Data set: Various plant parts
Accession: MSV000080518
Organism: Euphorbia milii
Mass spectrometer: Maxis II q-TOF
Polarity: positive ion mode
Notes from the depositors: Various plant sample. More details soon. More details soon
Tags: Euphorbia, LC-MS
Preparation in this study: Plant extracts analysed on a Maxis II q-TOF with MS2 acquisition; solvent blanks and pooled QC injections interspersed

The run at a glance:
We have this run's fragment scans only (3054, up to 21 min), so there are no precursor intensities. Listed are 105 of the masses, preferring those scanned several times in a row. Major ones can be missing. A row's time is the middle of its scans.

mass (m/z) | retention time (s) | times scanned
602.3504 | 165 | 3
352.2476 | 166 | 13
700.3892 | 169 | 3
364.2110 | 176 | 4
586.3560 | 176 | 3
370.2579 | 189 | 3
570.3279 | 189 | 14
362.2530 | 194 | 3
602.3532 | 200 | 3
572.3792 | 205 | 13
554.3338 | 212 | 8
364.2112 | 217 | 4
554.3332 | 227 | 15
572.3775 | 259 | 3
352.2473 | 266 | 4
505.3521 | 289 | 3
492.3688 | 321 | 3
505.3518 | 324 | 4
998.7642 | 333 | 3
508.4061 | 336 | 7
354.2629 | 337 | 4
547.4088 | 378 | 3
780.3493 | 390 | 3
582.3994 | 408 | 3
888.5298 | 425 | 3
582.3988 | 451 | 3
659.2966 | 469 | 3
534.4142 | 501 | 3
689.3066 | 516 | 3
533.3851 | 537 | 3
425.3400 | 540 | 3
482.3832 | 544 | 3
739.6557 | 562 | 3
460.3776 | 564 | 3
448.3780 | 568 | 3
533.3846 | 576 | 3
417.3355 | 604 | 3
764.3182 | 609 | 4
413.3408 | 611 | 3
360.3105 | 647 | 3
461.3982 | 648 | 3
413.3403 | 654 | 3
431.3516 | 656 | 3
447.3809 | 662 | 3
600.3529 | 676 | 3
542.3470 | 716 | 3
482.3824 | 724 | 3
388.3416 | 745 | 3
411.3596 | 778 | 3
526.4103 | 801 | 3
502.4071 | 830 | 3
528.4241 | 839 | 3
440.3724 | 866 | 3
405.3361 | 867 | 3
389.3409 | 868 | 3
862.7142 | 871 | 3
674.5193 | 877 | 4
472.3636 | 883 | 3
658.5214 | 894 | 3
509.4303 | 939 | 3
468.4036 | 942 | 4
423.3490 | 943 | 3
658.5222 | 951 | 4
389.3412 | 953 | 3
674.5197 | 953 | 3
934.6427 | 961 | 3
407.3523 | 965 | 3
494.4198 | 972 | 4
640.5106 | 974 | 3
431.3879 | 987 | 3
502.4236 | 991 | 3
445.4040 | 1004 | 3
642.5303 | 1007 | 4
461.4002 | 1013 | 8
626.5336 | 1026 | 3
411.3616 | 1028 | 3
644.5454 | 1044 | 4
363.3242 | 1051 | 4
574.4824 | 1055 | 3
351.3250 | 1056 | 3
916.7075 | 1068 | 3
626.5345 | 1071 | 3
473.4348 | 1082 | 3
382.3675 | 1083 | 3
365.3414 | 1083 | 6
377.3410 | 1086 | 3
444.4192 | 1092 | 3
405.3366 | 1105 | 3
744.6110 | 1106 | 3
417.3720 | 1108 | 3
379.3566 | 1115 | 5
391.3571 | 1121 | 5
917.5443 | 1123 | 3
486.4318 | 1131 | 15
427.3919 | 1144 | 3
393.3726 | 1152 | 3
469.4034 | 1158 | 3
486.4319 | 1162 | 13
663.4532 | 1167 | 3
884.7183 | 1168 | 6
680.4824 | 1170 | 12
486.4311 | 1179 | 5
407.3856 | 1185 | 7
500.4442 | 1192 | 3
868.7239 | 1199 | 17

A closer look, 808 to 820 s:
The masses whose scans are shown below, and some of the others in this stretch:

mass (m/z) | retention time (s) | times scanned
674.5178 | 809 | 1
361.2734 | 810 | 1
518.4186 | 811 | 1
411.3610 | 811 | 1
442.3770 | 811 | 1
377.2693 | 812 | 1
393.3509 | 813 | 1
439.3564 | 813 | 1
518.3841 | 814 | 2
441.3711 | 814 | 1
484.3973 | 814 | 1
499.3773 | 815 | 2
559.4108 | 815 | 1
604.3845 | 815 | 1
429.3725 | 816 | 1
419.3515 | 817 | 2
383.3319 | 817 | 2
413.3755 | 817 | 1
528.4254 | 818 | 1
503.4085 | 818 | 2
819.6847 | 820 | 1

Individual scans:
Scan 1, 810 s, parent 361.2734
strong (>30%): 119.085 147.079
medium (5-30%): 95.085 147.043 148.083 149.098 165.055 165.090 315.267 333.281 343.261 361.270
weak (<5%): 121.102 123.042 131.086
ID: Best ion formula, uncertain: C23H37O3+. (p = 0.86).
Assigned peaks:
- 361.270 precursor
- 343.261 C23H35O2+ (loss of H2O)
- 333.281 C22H37O2+ (loss of CO)
- 315.267 C22H35O+ (loss of CH2O2)
- 165.090 C10H13O2+
- 165.055 C9H9O3+
- 147.079 C10H11O+
- 147.043 C9H7O2+
- 131.086 C10H11+
- 119.085 C9H11+
- 95.085 C7H11+

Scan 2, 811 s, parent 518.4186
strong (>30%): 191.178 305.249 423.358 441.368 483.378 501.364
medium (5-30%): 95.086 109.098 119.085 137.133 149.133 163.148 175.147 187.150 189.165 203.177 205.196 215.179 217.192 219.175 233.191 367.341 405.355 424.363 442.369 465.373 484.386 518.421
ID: The ion is C32H56NO4+. (p = 1.00).
Assigned peaks:
- 518.421 precursor
- 483.378 C32H51O3+ (loss of H2O + NH3)
- 465.373 C32H49O2+ (loss of 2 H2O + NH3)
- 441.368 C30H49O2+ (loss of C2H7NO2)
- 423.358 C30H47O+
- 405.355 C30H45+
- 305.249 C20H33O2+
- 233.191 C16H25O+
- 219.175 C15H23O+
- 217.192 C16H25+
- 215.179 C16H23+
- 205.196 C15H25+
- 203.177 C15H23+
- 191.178 C14H23+
- 189.165 C14H21+
- 175.147 C13H19+
- 163.148 C12H19+
- 137.133 C10H17+
- 119.085 C9H11+
- 95.086 C7H11+

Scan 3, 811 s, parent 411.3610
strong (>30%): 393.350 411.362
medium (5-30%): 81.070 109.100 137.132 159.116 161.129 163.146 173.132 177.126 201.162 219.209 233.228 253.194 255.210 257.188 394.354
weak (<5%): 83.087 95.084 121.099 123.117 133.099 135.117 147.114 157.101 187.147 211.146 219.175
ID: The ion is C29H47O+. (p = 1.00). Likely class: Steroids and steroid derivatives.
Assigned peaks:
- 411.362 precursor
- 393.350 C29H45+ (loss of H2O)
- 257.188 C18H25O+
- 255.210 C19H27+
- 253.194 C19H25+
- 233.228 C17H29+
- 219.209 C16H27+
- 219.175 C15H23O+
- 211.146 C16H19+
- 201.162 C15H21+
- 187.147 C14H19+
- 177.126 C12H17O+
- 173.132 C13H17+
- 163.146 C12H19+
- 159.116 C12H15+
- 157.101 C12H13+
- 137.132 C10H17+
- 135.117 C10H15+
- 123.117 C9H15+
- 109.100 C8H13+
- 95.084 C7H11+
- 83.087 C6H11+
- 81.070 C6H9+

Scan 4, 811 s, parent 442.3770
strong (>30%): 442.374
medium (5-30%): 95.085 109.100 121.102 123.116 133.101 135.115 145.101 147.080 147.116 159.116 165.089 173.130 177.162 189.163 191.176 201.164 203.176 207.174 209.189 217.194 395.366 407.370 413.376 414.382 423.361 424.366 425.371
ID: The ion is C30H49O2+. What was isolated is the M+1 isotope of that ion. (p = 0.97)

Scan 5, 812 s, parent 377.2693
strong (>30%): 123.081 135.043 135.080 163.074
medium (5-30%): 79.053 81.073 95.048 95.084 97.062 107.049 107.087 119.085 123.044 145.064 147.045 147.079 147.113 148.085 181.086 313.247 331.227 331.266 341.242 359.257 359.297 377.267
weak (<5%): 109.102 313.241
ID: Best ion formula, uncertain: C23H37O4+. (p = 0.88).
Assigned peaks:
- 377.267 precursor
- 359.257 C23H35O3+ (loss of H2O)
- 331.266 C22H35O2+ (loss of CH2O2)
- 331.227 C21H31O3+ (loss of C2H6O)
- 181.086 C10H13O3+
- 163.074 C10H11O2+
- 147.079 C10H11O+
- 147.045 C9H7O2+
- 145.064 C10H9O+
- 135.080 C9H11O+
- 135.043 C8H7O2+
- 123.081 C8H11O+
- 123.044 C7H7O2+
- 119.085 C9H11+
- 109.102 C8H13+
- 107.087 C8H11+
- 107.049 C7H7O+
- 95.084 C7H11+
- 95.048 C6H7O+
- 79.053 C6H7+

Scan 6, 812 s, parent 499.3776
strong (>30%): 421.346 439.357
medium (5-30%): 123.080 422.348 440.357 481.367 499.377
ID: The ion is C32H51O4+. (p = 0.99).
Assigned peaks:
- 499.377 precursor
- 481.367 C32H49O3+ (loss of H2O)
- 439.357 C30H47O2+ (loss of C2H4O2)
- 421.346 C30H45O+ (loss of C2H6O3)
- 123.080 C8H11O+

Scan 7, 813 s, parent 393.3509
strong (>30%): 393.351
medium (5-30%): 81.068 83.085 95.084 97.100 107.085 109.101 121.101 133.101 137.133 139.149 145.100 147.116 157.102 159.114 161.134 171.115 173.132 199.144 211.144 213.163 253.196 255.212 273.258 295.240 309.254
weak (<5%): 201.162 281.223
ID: Best ion formula, uncertain: C29H45+. (p = 0.77).
Assigned peaks:
- 393.351 precursor
- 309.254 C23H33+ (loss of C6H12)
- 295.240 C22H31+ (loss of C7H14)
- 281.223 C21H29+
- 273.258 C20H33+
- 255.212 C19H27+
- 253.196 C19H25+
- 213.163 C16H21+
- 201.162 C15H21+
- 173.132 C13H17+
- 171.115 C13H15+
- 157.102 C12H13+
- 147.116 C11H15+
- 145.100 C11H13+
- 139.149 C10H19+
- 137.133 C10H17+
- 109.101 C8H13+
- 107.085 C8H11+
- 97.100 C7H13+
- 95.084 C7H11+
- 83.085 C6H11+
- 81.068 C6H9+

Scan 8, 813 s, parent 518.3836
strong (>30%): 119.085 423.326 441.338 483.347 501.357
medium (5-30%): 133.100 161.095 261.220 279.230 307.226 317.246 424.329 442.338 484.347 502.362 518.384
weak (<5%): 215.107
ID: Likely formula C31H48O5 ([M+NH4]+, ion C31H52NO5+). (p = 0.99).
Assigned peaks:
- 518.384 precursor
- 501.357 C31H49O5+ (loss of NH3)
- 483.347 C31H47O4+ (loss of H2O + NH3)
- 441.338 C29H45O3+ (loss of C2H7NO2)
- 423.326 C29H43O2+
- 317.246 C21H33O2+
- 307.226 C19H31O3+
- 279.230 C18H31O2+
- 261.220 C18H29O+
- 215.107 C14H15O2+
- 161.095 C11H13O+
- 119.085 C9H11+

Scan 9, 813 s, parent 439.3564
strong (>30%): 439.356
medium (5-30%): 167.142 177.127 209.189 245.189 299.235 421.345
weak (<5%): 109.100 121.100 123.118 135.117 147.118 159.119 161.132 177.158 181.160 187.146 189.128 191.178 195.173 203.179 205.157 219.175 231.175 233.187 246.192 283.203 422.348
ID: Best ion formula, uncertain: C30H47O2+. (p = 0.86).
Assigned peaks:
- 439.356 precursor
- 421.345 C30H45O+ (loss of H2O)
- 299.235 C21H31O+
- 283.203 C20H27O+
- 245.189 C17H25O+
- 233.187 C16H25O+
- 231.175 C16H23O+
- 219.175 C15H23O+
- 209.189 C14H25O+
- 205.157 C14H21O+
- 203.179 C15H23+
- 195.173 C13H23O+
- 191.178 C14H23+
- 189.128 C13H17O+
- 187.146 C14H19+
- 181.160 C12H21O+
- 177.127 C12H17O+
- 167.142 C11H19O+
- 147.118 C11H15+
- 135.117 C10H15+
- 123.118 C9H15+
- 109.100 C8H13+

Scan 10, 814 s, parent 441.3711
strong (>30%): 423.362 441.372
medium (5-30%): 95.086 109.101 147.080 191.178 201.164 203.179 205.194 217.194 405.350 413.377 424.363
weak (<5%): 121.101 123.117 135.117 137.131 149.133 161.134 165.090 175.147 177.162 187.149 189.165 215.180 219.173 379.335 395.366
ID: The ion is C30H49O2+. (p = 1.00). Likely class: Prenol lipids.
Assigned peaks:
- 441.372 precursor
- 423.362 C30H47O+ (loss of H2O)
- 413.377 C29H49O+ (loss of CO)
- 405.350 C30H45+ (loss of 2 H2O)
- 395.366 C29H47+ (loss of CH2O2)
- 379.335 C28H43+ (loss of C2H6O2)
- 219.173 C15H23O+
- 217.194 C16H25+
- 215.180 C16H23+
- 205.194 C15H25+
- 203.179 C15H23+
- 201.164 C15H21+
- 191.178 C14H23+
- 189.165 C14H21+
- 187.149 C14H19+
- 177.162 C13H21+
- 175.147 C13H19+
- 165.090 C10H13O2+
- 147.080 C10H11O+
- 137.131 C10H17+
- 135.117 C10H15+
- 123.117 C9H15+
- 109.101 C8H13+
- 95.086 C7H11+

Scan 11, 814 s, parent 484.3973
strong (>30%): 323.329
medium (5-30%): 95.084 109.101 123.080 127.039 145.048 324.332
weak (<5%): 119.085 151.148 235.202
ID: Formula candidates: C28H54NO5+ 0.58. Assuming C28H54NO5+: peaks explained: 323.329 C22H43O+, 151.148 C11H19+, 145.048 C6H9O4+, 127.039 C6H7O3+, 123.080 C8H11O+, 119.085 C9H11+, 109.101 C8H13+, 95.084 C7H11+.

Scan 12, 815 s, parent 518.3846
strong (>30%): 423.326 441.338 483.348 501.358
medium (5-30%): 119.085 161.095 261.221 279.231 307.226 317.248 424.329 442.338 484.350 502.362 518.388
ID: Likely formula C31H48O5 ([M+NH4]+, ion C31H52NO5+). (p = 0.99).
Assigned peaks:
- 518.388 precursor
- 501.358 C31H49O5+ (loss of NH3)
- 483.348 C31H47O4+ (loss of H2O + NH3)
- 441.338 C29H45O3+ (loss of C2H7NO2)
- 423.326 C29H43O2+
- 317.248 C21H33O2+
- 307.226 C19H31O3+
- 279.231 C18H31O2+
- 261.221 C18H29O+
- 161.095 C11H13O+
- 119.085 C9H11+

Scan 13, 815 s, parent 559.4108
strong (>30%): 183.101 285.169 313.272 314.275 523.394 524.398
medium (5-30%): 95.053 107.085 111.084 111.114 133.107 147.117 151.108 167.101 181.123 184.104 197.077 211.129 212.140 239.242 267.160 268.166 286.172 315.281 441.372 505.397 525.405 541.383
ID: The ion is C33H55N2O5+. Another ion of the same compound would help confirm this. (p = 0.95).
Assigned peaks:
- 523.394 C33H51N2O3+ (loss of 2 H2O)
- 505.397 C30H53N2O4+ (loss of C3H2O)
- 313.272 C19H37O3+
- 285.169 C15H25O5+
- 267.160 C15H23O4+
- 211.129 C7H19N2O5+
- 183.101 C10H15O3+
- 181.123 C11H17O2+
- 167.101 C5H15N2O4+
- 151.108 C5H15N2O3+
- 147.117 C11H15+
- 107.085 C8H11+

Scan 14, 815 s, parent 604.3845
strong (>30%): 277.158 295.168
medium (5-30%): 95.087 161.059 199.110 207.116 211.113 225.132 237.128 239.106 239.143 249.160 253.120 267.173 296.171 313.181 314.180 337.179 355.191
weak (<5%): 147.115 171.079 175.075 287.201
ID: Likely formula C34H50O8 ([M+NH4]+, ion C34H54NO8+). (p = 0.96). Likely class: Prenol lipids.
Assigned peaks:
- 355.191 C22H27O4+
- 314.180 C12H28NO8+
- 313.181 C20H25O3+
- 295.168 C20H23O2+
- 287.201 C19H27O2+
- 277.158 C20H21O+
- 267.173 C19H23O+
- 253.120 C17H17O2+
- 249.160 C19H21+
- 239.143 C17H19O+
- 239.106 C16H15O2+
- 237.128 C17H17O+
- 225.132 C9H21O6+
- 211.113 C15H15O+
- 207.116 C16H15+
- 199.110 C14H15O+
- 175.075 C11H11O2+
- 171.079 C12H11O+
- 161.059 C10H9O2+
- 95.087 C7H11+
Structure candidates for C34H50O8 [M+NH4]+, most likely first:
- CCCCCCCCCC(=O)OC1C(C)C2(O)C3C=C(C)C(=O)C3CC(COC(C)=O)=CC2C2C(C)(C)C12OC(C)=O, p=0.07
- C=CC(=C)CCC1(C)C(C)CC(OC(=O)CCCCCCCCC)C23C(=CC(=O)CC12)C(OC(C)=O)OC3OC(C)=O, p=0.07
- none of these, p=0.86

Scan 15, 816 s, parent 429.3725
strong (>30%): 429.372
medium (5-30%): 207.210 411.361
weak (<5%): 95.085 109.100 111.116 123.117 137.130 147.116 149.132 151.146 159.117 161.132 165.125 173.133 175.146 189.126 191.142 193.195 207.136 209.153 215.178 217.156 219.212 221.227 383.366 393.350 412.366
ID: The ion is C29H49O2+. (p = 0.98).
Assigned peaks:
- 429.372 precursor
- 411.361 C29H47O+ (loss of H2O)
- 393.350 C29H45+ (loss of 2 H2O)
- 383.366 C28H47+ (loss of CH2O2)
- 221.227 C16H29+
- 219.212 C16H27+
- 215.178 C16H23+
- 209.153 C13H21O2+
- 207.210 C15H27+
- 207.136 C13H19O2+
- 193.195 C14H25+
- 191.142 C13H19O+
- 189.126 C13H17O+
- 175.146 C13H19+
- 173.133 C13H17+
- 165.125 C11H17O+
- 159.117 C12H15+
- 147.116 C11H15+
- 123.117 C9H15+
- 111.116 C8H15+
- 109.100 C8H13+
- 95.085 C7H11+

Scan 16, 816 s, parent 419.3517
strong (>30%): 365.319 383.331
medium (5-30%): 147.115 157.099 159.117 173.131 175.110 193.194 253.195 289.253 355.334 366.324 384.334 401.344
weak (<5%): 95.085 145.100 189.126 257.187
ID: The ion is C27H47O3+. (p = 1.00). Likely class: Steroids and steroid derivatives.
Assigned peaks:
- 401.344 C27H45O2+ (loss of H2O)
- 383.331 C27H43O+ (loss of 2 H2O)
- 365.319 C27H41+ (loss of 3 H2O)
- 355.334 C26H43+ (loss of CH2O2 + H2O)
- 289.253 C20H33O+
- 193.194 C14H25+
- 189.126 C13H17O+
- 175.110 C12H15O+
- 173.131 C13H17+
- 159.117 C12H15+
- 157.099 C12H13+
- 147.115 C11H15+
- 145.100 C11H13+
- 95.085 C7H11+

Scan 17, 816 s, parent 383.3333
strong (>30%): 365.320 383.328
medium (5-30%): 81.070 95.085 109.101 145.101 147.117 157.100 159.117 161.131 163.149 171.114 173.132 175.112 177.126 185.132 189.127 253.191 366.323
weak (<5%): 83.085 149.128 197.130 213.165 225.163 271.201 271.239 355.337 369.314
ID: The ion is C27H43O+. (p = 0.96). Likely class: Steroids and steroid derivatives.
Assigned peaks:
- 383.328 precursor
- 369.314 C26H41O+ (loss of CH2)
- 365.320 C27H41+ (loss of H2O)
- 355.337 C26H43+ (loss of CO)
- 271.239 C20H31+
- 225.163 C17H21+
- 213.165 C16H21+
- 197.130 C15H17+
- 189.127 C13H17O+
- 185.132 C14H17+
- 177.126 C12H17O+
- 175.112 C12H15O+
- 173.132 C13H17+
- 163.149 C12H19+
- 159.117 C12H15+
- 157.100 C12H13+
- 147.117 C11H15+
- 145.101 C11H13+
- 109.101 C8H13+
- 95.085 C7H11+
- 83.085 C6H11+
- 81.070 C6H9+

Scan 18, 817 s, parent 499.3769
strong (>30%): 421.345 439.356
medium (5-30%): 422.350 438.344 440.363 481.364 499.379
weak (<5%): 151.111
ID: The ion is C32H51O4+. (p = 0.99).
Assigned peaks:
- 499.379 precursor
- 481.364 C32H49O3+ (loss of H2O)
- 439.356 C30H47O2+ (loss of C2H4O2)
- 421.345 C30H45O+ (loss of C2H6O3)
- 151.111 C10H15O+

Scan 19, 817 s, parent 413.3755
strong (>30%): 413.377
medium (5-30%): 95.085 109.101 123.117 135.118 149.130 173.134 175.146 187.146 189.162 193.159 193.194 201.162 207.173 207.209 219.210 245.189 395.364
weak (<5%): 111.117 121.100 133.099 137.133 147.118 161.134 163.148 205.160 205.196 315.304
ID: Mass differences fit H2O to 395.364. Formula candidates: C29H49O+ 0.72; C24H49N2O3+ 0.27. Assuming C29H49O+: fragments: 395.364 C29H47+, 315.304 C23H39+, 245.189 C17H25O+, 219.210 C16H27+, 207.209 C15H27+, 207.173 C14H23O+, 205.196 C15H25+, 205.160 C14H21O+, 201.162 C15H21+, 193.194 C14H25+, 193.159 C13H21O+, 189.162 C14H21+, 187.146 C14H19+, 175.146 C13H19+, 173.134 C13H17+, 163.148 C12H19+, 147.118 C11H15+, 137.133 C10H17+, 135.118 C10H15+, 123.117 C9H15+, 111.117 C8H15+, 109.101 C8H13+, 95.085 C7H11+. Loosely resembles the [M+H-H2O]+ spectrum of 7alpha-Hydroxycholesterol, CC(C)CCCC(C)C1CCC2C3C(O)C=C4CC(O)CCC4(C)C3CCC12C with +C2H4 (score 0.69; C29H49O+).

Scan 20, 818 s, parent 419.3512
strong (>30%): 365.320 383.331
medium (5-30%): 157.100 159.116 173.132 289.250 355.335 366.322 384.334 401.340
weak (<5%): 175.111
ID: The ion is C27H47O3+. (p = 1.00). Likely class: Steroids and steroid derivatives.
Assigned peaks:
- 401.340 C27H45O2+ (loss of H2O)
- 383.331 C27H43O+ (loss of 2 H2O)
- 365.320 C27H41+ (loss of 3 H2O)
- 355.335 C26H43+ (loss of CH2O2 + H2O)
- 289.250 C20H33O+
- 175.111 C12H15O+
- 173.132 C13H17+
- 159.116 C12H15+
- 157.100 C12H13+

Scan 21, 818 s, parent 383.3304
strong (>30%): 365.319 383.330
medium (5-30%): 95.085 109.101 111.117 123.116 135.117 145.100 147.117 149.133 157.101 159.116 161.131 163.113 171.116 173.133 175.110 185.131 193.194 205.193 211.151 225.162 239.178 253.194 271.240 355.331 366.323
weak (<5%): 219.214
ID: The ion is C27H43O+. (p = 0.96). Likely class: Steroids and steroid derivatives.
Assigned peaks:
- 383.330 precursor
- 365.319 C27H41+ (loss of H2O)
- 355.331 C26H43+ (loss of CO)
- 271.240 C20H31+
- 253.194 C19H25+
- 239.178 C18H23+
- 225.162 C17H21+
- 205.193 C15H25+
- 193.194 C14H25+
- 185.131 C14H17+
- 175.110 C12H15O+
- 173.133 C13H17+
- 171.116 C13H15+
- 163.113 C11H15O+
- 159.116 C12H15+
- 157.101 C12H13+
- 147.117 C11H15+
- 145.100 C11H13+
- 135.117 C10H15+
- 123.116 C9H15+
- 111.117 C8H15+
- 109.101 C8H13+
- 95.085 C7H11+

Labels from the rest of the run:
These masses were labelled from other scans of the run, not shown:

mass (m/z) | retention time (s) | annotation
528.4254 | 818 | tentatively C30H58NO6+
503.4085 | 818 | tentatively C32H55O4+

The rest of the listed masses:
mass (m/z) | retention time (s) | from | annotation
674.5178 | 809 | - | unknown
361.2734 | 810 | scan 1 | tentatively C23H37O3+
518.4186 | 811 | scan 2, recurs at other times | C32H56NO4+ (perhaps background, or a peak's tail)
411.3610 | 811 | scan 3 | C29H47O+
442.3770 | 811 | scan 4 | perhaps an isotope peak of C30H49O2+
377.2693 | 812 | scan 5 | tentatively C23H37O4+
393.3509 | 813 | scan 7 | tentatively C29H45+
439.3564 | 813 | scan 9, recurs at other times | tentatively C30H47O2+ (perhaps background, or a peak's tail)
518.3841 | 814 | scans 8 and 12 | probably C31H48O5 [M+NH4]+
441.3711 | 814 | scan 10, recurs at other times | C30H49O2+ (perhaps background, or a peak's tail)
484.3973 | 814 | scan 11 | unknown
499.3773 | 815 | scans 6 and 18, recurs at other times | C32H51O4+ (perhaps background, or a peak's tail)
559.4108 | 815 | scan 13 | probably C33H55N2O5+
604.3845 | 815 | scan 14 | probably C34H50O8 [M+NH4]+
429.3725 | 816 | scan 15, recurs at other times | C29H49O2+ (perhaps background, or a peak's tail)
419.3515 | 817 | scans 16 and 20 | C27H47O3+
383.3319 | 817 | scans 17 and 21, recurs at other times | C27H43O+ (perhaps background, or a peak's tail)
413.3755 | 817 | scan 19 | unknown
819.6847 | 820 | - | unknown